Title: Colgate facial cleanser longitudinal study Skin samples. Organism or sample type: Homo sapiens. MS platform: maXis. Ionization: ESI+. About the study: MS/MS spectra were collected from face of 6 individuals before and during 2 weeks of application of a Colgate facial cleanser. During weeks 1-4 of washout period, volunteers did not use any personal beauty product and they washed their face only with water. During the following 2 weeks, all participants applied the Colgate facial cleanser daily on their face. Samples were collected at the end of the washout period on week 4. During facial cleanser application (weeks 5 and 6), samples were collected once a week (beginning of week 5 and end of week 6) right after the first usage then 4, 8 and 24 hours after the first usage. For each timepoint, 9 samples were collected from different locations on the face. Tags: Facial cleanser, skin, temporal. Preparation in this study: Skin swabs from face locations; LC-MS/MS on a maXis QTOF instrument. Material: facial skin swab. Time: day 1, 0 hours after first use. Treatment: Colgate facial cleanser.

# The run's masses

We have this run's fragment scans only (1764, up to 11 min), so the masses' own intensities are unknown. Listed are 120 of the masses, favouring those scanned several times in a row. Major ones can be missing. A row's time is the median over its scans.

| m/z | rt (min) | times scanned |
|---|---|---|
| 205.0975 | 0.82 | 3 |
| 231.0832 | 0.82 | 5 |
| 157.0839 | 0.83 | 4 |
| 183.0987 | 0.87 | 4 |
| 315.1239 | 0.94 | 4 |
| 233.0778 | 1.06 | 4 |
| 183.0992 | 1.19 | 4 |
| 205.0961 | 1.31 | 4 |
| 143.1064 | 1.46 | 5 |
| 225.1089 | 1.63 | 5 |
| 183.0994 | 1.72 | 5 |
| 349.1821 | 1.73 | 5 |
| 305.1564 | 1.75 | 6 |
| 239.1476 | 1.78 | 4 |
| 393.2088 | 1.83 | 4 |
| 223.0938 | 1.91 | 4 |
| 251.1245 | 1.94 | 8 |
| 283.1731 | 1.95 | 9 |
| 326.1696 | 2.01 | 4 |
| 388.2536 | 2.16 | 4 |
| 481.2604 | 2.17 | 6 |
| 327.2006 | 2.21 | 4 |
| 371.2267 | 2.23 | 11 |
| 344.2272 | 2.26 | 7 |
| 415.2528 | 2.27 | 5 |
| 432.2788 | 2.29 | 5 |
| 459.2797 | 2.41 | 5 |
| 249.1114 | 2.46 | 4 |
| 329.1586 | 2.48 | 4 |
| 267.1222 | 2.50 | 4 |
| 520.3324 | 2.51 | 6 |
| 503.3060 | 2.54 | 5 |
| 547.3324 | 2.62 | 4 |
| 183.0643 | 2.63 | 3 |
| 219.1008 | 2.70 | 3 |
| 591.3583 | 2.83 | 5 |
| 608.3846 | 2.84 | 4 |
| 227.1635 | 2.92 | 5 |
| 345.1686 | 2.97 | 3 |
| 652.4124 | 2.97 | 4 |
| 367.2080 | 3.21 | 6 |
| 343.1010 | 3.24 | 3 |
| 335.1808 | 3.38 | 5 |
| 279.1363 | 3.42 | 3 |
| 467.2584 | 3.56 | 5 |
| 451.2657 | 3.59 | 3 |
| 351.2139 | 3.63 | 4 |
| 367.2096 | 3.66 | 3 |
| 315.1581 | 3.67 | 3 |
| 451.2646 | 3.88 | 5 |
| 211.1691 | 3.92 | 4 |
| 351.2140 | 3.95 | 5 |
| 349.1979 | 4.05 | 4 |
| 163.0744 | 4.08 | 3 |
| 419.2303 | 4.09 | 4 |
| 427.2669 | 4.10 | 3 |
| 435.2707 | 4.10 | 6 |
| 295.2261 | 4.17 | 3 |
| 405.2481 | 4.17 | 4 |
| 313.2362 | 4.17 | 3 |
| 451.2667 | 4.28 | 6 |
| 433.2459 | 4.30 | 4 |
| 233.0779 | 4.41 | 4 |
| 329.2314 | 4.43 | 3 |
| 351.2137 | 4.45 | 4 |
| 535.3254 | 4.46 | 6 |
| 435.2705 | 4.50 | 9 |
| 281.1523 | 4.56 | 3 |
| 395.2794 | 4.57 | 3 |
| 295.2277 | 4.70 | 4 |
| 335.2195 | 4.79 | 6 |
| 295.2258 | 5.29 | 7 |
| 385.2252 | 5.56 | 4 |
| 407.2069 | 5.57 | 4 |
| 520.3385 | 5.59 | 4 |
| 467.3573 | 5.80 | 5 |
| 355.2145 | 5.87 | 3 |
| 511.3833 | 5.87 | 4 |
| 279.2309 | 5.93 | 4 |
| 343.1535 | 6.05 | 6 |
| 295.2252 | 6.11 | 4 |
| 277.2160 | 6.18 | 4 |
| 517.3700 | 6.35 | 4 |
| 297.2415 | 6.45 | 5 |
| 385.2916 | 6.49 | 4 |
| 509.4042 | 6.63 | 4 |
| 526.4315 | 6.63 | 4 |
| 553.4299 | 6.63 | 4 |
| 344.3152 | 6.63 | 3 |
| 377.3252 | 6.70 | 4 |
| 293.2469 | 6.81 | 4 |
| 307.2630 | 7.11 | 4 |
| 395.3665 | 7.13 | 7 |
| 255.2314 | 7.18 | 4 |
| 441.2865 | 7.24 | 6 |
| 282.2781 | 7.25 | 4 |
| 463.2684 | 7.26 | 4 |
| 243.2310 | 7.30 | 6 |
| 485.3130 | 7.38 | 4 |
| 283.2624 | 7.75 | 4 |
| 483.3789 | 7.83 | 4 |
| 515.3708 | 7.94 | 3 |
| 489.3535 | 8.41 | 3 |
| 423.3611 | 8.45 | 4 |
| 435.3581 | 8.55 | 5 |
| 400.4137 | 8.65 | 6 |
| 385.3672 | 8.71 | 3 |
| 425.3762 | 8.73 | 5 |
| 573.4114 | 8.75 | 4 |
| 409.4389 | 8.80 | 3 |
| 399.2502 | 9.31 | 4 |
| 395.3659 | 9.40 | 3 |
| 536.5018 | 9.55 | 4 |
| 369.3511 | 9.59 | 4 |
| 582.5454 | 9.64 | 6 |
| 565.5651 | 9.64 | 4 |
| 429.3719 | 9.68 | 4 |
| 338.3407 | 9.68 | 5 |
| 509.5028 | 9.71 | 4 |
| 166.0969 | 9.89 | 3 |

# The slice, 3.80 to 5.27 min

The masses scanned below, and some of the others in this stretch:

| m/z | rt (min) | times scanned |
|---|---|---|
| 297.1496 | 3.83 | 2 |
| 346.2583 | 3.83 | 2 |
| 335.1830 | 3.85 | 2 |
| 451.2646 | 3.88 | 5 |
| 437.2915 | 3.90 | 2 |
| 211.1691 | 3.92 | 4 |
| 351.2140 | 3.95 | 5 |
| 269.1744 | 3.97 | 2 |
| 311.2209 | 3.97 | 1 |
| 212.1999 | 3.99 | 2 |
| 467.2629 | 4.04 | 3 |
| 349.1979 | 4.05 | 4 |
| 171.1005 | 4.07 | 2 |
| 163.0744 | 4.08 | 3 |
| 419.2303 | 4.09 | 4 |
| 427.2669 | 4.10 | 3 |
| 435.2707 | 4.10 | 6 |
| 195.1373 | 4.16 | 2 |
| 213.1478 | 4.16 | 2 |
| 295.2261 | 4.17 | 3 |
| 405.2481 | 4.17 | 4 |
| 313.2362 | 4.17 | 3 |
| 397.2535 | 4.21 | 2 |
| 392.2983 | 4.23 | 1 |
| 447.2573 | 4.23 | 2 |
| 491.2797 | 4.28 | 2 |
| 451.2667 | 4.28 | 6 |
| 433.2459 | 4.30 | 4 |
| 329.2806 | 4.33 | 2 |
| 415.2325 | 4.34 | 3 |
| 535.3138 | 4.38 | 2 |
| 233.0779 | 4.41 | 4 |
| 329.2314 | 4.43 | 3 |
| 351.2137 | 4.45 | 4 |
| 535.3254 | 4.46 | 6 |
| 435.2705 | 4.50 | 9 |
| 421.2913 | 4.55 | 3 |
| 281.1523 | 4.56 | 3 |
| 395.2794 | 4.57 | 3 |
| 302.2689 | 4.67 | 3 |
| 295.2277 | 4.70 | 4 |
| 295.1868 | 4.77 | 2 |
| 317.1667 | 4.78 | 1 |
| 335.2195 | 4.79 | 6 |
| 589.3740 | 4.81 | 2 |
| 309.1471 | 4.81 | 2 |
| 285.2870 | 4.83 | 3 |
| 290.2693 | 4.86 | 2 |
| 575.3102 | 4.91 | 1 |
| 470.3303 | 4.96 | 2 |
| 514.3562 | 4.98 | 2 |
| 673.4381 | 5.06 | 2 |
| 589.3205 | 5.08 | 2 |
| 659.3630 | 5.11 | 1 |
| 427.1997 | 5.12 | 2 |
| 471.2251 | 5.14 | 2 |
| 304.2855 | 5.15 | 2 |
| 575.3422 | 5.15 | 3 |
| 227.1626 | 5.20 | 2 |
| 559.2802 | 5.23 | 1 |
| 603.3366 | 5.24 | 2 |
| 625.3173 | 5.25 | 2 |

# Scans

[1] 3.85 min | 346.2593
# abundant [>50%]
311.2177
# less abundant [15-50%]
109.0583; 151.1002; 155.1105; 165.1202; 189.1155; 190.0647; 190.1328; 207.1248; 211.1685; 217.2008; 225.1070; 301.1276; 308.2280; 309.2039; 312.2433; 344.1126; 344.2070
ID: Tentative composition C18H36NO5+. A better scan would help confirm this. Much of the strong signal is not assigned to this ion.

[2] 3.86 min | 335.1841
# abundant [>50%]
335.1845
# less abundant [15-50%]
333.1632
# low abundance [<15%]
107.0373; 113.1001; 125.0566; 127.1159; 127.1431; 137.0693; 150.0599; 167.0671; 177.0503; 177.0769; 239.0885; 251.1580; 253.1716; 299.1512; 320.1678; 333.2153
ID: Tentative composition C17H28NaO5+. A better scan would help confirm this.

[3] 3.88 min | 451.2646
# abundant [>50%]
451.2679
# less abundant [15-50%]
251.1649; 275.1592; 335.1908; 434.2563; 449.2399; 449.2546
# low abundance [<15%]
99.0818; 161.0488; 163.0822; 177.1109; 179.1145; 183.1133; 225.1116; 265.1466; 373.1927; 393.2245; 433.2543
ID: Precursor loses H2O to 433.2543.

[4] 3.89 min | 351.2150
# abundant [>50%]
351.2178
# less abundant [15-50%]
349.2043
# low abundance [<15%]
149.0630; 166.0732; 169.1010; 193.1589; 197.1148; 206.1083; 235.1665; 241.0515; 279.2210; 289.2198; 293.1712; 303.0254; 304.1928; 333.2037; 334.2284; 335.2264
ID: Precursor loses H2O to 333.2037. Assigned ions: 333.2037 C20H29O4+, 193.1589 C13H21O+, 169.1010 C13H13+. Tentative composition C20H31O5+.

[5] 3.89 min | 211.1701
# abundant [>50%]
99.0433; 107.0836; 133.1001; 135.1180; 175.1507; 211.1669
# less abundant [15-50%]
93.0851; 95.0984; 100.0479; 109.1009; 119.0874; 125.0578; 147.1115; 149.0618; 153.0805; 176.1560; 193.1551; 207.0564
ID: Fragments with one fitting formula: 135.1180 C10H15+, 109.1009 C8H13+.

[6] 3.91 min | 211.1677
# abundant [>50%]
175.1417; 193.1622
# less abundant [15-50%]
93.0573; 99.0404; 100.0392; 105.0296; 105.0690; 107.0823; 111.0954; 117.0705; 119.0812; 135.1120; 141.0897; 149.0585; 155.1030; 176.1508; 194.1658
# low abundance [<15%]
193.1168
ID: Not annotated.

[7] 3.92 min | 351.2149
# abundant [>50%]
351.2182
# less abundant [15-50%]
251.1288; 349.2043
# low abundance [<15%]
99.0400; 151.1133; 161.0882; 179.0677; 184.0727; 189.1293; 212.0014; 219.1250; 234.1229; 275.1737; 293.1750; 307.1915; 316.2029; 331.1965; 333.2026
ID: Precursor loses H2O to 333.2026. Assigned ions: 293.1750 C17H25O4+, 251.1288 C14H19O4+. Tentative composition C20H31O5+.

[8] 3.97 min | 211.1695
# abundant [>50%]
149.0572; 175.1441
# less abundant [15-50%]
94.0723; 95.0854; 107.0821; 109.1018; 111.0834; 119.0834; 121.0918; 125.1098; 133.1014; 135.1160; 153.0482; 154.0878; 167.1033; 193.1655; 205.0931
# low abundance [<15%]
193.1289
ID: Assigned product ions: 135.1160 C10H15+, 133.1014 C10H13+, 109.1018 C8H13+. Composition C13H23O2+; not identified further. Much of the strong signal is not assigned to this ion.

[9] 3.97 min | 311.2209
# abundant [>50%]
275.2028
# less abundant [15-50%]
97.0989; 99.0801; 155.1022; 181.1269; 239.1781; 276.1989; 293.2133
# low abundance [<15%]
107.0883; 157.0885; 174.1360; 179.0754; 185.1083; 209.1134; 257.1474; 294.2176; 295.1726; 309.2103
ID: Assigned ions: 239.1781 C18H23+, 99.0801 C6H11O+. C18H31O4+; most likely C18H30O4 as [M+H]+. No structure assigned. Much of the strong signal is not assigned to this ion.

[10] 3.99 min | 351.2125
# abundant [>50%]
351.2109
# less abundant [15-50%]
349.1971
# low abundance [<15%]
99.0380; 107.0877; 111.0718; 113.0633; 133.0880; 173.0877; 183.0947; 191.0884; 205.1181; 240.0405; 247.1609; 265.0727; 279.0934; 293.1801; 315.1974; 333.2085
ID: Tentative composition C18H32NaO5+. Another ion of the same compound would help confirm this.

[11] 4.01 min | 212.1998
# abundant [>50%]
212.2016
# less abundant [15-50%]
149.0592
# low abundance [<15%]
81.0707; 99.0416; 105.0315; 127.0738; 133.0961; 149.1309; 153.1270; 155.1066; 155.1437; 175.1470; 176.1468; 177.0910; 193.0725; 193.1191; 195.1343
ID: Precursor loses C3H9N to 153.1270. Tentative composition C13H26NO+. A better scan would help confirm this.

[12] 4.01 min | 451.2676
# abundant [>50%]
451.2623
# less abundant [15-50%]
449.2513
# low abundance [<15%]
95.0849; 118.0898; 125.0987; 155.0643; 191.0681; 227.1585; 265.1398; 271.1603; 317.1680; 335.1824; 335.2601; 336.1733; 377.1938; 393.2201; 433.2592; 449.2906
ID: Precursor loses H2O to 433.2592.

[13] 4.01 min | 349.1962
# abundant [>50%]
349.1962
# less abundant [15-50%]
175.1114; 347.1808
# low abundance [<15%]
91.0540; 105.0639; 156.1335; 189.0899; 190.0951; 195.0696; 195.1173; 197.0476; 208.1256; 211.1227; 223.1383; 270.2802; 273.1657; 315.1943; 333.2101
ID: Tentative composition C18H30NaO5+. A better scan would help confirm this.

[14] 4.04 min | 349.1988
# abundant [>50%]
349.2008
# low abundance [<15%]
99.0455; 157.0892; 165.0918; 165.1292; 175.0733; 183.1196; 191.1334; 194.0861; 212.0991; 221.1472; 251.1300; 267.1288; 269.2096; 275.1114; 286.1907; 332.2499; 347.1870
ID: Tentative composition C20H29O5+. A better scan would help confirm this.

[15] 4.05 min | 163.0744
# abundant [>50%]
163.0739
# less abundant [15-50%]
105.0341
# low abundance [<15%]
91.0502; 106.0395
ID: Composition C10H11O2+; not identified further.
Possible structures (probability): Allyl benzoate, C=CCOC(=O)c1ccccc1 as [M+H]+ 0.38; Benzoylacetone, CC(=O)CC(=O)c1ccccc1 as [M+H]+ 0.11; 3-hydroxypropyl benzoate, O=C(OCCCO)c1ccccc1 as [M+H-H2O]+ 0.06; other 0.45

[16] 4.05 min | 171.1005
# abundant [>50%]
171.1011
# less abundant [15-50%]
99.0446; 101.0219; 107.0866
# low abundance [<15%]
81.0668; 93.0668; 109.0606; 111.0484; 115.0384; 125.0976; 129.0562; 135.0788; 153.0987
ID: Precursor loses 2 H2O to 135.0788, C4H8 to 115.0384. C9H15O3+; most likely C9H14O3 as [M+H]+. No structure assigned. A better scan would help confirm this.

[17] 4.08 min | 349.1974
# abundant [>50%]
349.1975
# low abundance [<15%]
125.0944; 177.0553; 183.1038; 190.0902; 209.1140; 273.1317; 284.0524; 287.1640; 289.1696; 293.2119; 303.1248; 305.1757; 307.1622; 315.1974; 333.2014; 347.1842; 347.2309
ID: Tentative composition C20H29O5+. A better scan would help confirm this.

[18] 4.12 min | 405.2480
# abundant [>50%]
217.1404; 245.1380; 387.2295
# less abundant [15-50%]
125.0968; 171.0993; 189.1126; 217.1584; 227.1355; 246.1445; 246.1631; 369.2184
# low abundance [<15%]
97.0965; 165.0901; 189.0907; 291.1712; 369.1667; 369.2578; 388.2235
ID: Composition C20H37O8+; not identified further. A better scan would help confirm this. Much of the strong signal is not assigned to this ion.

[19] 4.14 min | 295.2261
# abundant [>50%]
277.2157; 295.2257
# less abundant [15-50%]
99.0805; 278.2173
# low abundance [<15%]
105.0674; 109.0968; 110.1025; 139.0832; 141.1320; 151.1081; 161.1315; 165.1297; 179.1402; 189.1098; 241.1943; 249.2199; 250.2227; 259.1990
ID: Precursor loses H2O to 277.2157. Fragment formulas: 277.2157 C18H29O2+, 241.1943 C18H25+, 161.1315 C12H17+, 99.0805 C6H11O+. C18H31O3+; most likely C18H30O3 as [M+H]+. No structure assigned.

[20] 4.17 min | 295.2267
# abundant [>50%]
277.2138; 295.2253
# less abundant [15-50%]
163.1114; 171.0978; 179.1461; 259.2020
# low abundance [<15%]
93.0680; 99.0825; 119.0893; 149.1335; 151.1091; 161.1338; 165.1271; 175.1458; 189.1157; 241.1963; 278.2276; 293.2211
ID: Assigned product ions: 277.2138 C18H29O2+, 241.1963 C18H25+, 165.1271 C11H17O+, 163.1114 C11H15O+, 149.1335 C11H17+. Composition C18H31O3+; not identified further.

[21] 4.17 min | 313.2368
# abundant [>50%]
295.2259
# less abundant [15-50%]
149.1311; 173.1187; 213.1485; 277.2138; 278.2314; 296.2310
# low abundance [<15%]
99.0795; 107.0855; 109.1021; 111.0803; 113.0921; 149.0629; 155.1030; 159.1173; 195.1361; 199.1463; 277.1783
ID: Assigned product ions: 295.2259 C18H31O3+, 277.2138 C18H29O2+, 213.1485 C12H21O3+, 149.1311 C11H17+. Composition C18H33O4+; not identified further.

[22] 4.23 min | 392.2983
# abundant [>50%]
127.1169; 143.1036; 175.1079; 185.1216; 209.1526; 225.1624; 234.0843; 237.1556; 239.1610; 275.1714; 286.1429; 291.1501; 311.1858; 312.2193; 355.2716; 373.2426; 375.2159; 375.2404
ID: Tentative composition C20H42NO6+. A better scan would help confirm this. Much of the strong signal is not assigned to this ion.

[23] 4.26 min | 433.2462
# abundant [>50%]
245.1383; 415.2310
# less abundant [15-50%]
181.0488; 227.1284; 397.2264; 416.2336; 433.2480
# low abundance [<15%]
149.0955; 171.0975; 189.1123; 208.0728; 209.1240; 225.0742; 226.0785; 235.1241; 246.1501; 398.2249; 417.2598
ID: Fragment formulas: 415.2310 C21H35O8+, 245.1383 C12H21O5+, 227.1284 C12H19O4+, 181.0488 C9H9O4+. Tentative composition C21H37O9+.

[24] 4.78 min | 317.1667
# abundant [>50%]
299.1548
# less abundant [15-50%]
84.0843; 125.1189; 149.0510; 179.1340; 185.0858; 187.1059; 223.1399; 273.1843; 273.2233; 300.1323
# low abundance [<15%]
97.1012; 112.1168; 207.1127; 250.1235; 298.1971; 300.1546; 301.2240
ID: Precursor loses H2O to 299.1548. Fragments with one fitting formula: 97.1012 C7H13+.

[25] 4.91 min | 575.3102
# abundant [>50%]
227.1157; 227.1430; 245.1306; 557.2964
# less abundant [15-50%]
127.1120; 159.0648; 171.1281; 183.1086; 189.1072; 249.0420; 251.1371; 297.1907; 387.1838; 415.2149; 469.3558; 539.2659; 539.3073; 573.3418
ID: Tentative composition C28H47O12+. A better scan would help confirm this.

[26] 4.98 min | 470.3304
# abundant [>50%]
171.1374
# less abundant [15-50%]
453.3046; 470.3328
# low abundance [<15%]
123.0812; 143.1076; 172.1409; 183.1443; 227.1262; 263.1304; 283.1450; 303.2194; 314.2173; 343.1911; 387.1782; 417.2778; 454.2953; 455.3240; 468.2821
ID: Assigned ions: 453.3046 C22H45O9+, 171.1374 C10H19O2+. C22H48NO9+; most likely C22H44O9 as [M+NH4]+. No structure assigned. Class: Fatty Acyls.
Possible structures for C22H44O9 [M+NH4]+ (probability): CCCCCCCC(=O)OCCOCCOCCOCCOCCOCCOCCO 0.49; CCCCC(CC)C(=O)OCCOCCOCCOCCOCCOCCOCCO 0.25; other 0.26

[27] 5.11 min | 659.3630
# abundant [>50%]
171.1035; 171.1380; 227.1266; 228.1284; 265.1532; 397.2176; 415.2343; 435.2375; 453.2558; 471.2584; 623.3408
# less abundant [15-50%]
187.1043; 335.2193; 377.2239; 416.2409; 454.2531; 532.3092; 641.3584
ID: Precursor loses 2 H2O to 623.3408.

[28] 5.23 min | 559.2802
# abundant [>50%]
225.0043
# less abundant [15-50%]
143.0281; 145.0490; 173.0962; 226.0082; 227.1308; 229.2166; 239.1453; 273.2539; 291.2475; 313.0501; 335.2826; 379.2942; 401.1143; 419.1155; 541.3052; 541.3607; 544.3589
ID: Tentative composition C24H47O12S+. A better scan would help confirm this. Much of the strong signal is not assigned to this ion.

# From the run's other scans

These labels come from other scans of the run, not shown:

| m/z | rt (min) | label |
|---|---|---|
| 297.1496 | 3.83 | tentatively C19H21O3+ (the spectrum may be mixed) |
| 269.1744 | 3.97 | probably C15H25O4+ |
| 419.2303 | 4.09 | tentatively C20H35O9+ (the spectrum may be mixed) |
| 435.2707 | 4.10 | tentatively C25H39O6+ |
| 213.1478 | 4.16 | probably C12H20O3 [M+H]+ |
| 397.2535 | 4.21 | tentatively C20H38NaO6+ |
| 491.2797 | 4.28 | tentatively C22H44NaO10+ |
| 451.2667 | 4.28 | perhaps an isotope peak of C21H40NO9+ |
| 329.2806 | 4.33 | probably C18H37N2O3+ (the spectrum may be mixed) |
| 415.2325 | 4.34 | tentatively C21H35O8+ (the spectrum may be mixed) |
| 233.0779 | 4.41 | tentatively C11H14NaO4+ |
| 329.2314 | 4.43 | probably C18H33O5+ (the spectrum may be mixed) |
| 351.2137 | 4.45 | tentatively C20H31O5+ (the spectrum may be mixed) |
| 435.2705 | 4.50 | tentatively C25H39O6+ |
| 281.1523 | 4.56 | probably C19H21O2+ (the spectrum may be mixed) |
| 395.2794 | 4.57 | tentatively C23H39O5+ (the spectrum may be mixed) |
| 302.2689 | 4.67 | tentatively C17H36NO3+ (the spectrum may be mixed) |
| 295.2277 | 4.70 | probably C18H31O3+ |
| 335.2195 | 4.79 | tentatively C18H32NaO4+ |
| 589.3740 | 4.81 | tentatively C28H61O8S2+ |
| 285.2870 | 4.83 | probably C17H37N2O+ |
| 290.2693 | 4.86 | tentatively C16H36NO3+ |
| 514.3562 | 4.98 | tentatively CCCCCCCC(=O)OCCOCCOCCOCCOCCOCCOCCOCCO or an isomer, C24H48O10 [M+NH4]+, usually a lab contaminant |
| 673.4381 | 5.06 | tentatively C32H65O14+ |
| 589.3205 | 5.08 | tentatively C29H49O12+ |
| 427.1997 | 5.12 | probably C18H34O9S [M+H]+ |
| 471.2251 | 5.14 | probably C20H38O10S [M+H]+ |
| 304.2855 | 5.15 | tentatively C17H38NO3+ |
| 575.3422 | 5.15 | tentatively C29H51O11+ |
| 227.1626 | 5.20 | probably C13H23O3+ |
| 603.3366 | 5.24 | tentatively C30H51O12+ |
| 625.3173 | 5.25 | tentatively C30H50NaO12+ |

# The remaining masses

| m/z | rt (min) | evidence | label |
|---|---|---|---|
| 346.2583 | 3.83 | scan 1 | tentatively C18H36NO5+ (the spectrum may be mixed) |
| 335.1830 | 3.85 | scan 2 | tentatively C17H28NaO5+ |
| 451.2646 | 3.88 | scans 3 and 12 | unlabelled |
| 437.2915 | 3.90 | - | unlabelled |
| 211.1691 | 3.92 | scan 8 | probably C13H23O2+ (the spectrum may be mixed) |
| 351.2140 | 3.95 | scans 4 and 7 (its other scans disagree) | tentatively C20H31O5+ |
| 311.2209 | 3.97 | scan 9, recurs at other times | probably C18H30O4 [M+H]+ (the spectrum may be mixed) (perhaps background, or a peak's tail) |
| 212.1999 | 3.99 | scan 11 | tentatively C13H26NO+ |
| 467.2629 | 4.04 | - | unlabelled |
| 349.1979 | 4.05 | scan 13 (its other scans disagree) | tentatively C18H30NaO5+ |
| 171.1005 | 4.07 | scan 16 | probably C9H14O3 [M+H]+ |
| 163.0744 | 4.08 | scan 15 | C10H11O2+ |
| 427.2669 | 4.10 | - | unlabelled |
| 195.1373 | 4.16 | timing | probably [M+H-H2O]+ of the molecule that gives 213.1478 (C12H20O3) |
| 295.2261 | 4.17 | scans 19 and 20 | probably C18H30O3 [M+H]+ |
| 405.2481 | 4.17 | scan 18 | probably C20H37O8+ (the spectrum may be mixed) |
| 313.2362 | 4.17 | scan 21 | C18H33O4+ |
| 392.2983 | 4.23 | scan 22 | tentatively C20H42NO6+ (the spectrum may be mixed) |
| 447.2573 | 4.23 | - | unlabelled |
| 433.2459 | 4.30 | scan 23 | tentatively C21H37O9+ |
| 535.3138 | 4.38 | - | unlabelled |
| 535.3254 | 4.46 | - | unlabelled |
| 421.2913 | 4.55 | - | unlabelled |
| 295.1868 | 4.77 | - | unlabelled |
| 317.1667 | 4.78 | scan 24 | unlabelled |
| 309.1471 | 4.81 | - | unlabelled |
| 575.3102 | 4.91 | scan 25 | tentatively C28H47O12+ |
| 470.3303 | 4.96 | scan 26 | probably C22H44O9 [M+NH4]+ |
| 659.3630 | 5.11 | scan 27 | unlabelled |
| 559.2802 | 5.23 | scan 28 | tentatively C24H47O12S+ (the spectrum may be mixed) |

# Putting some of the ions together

- At 4.16 min, 2 masses probably come from one molecule, C12H20O3: 213.1478 [M+H]+ and 195.1373 [M+H-H2O]+.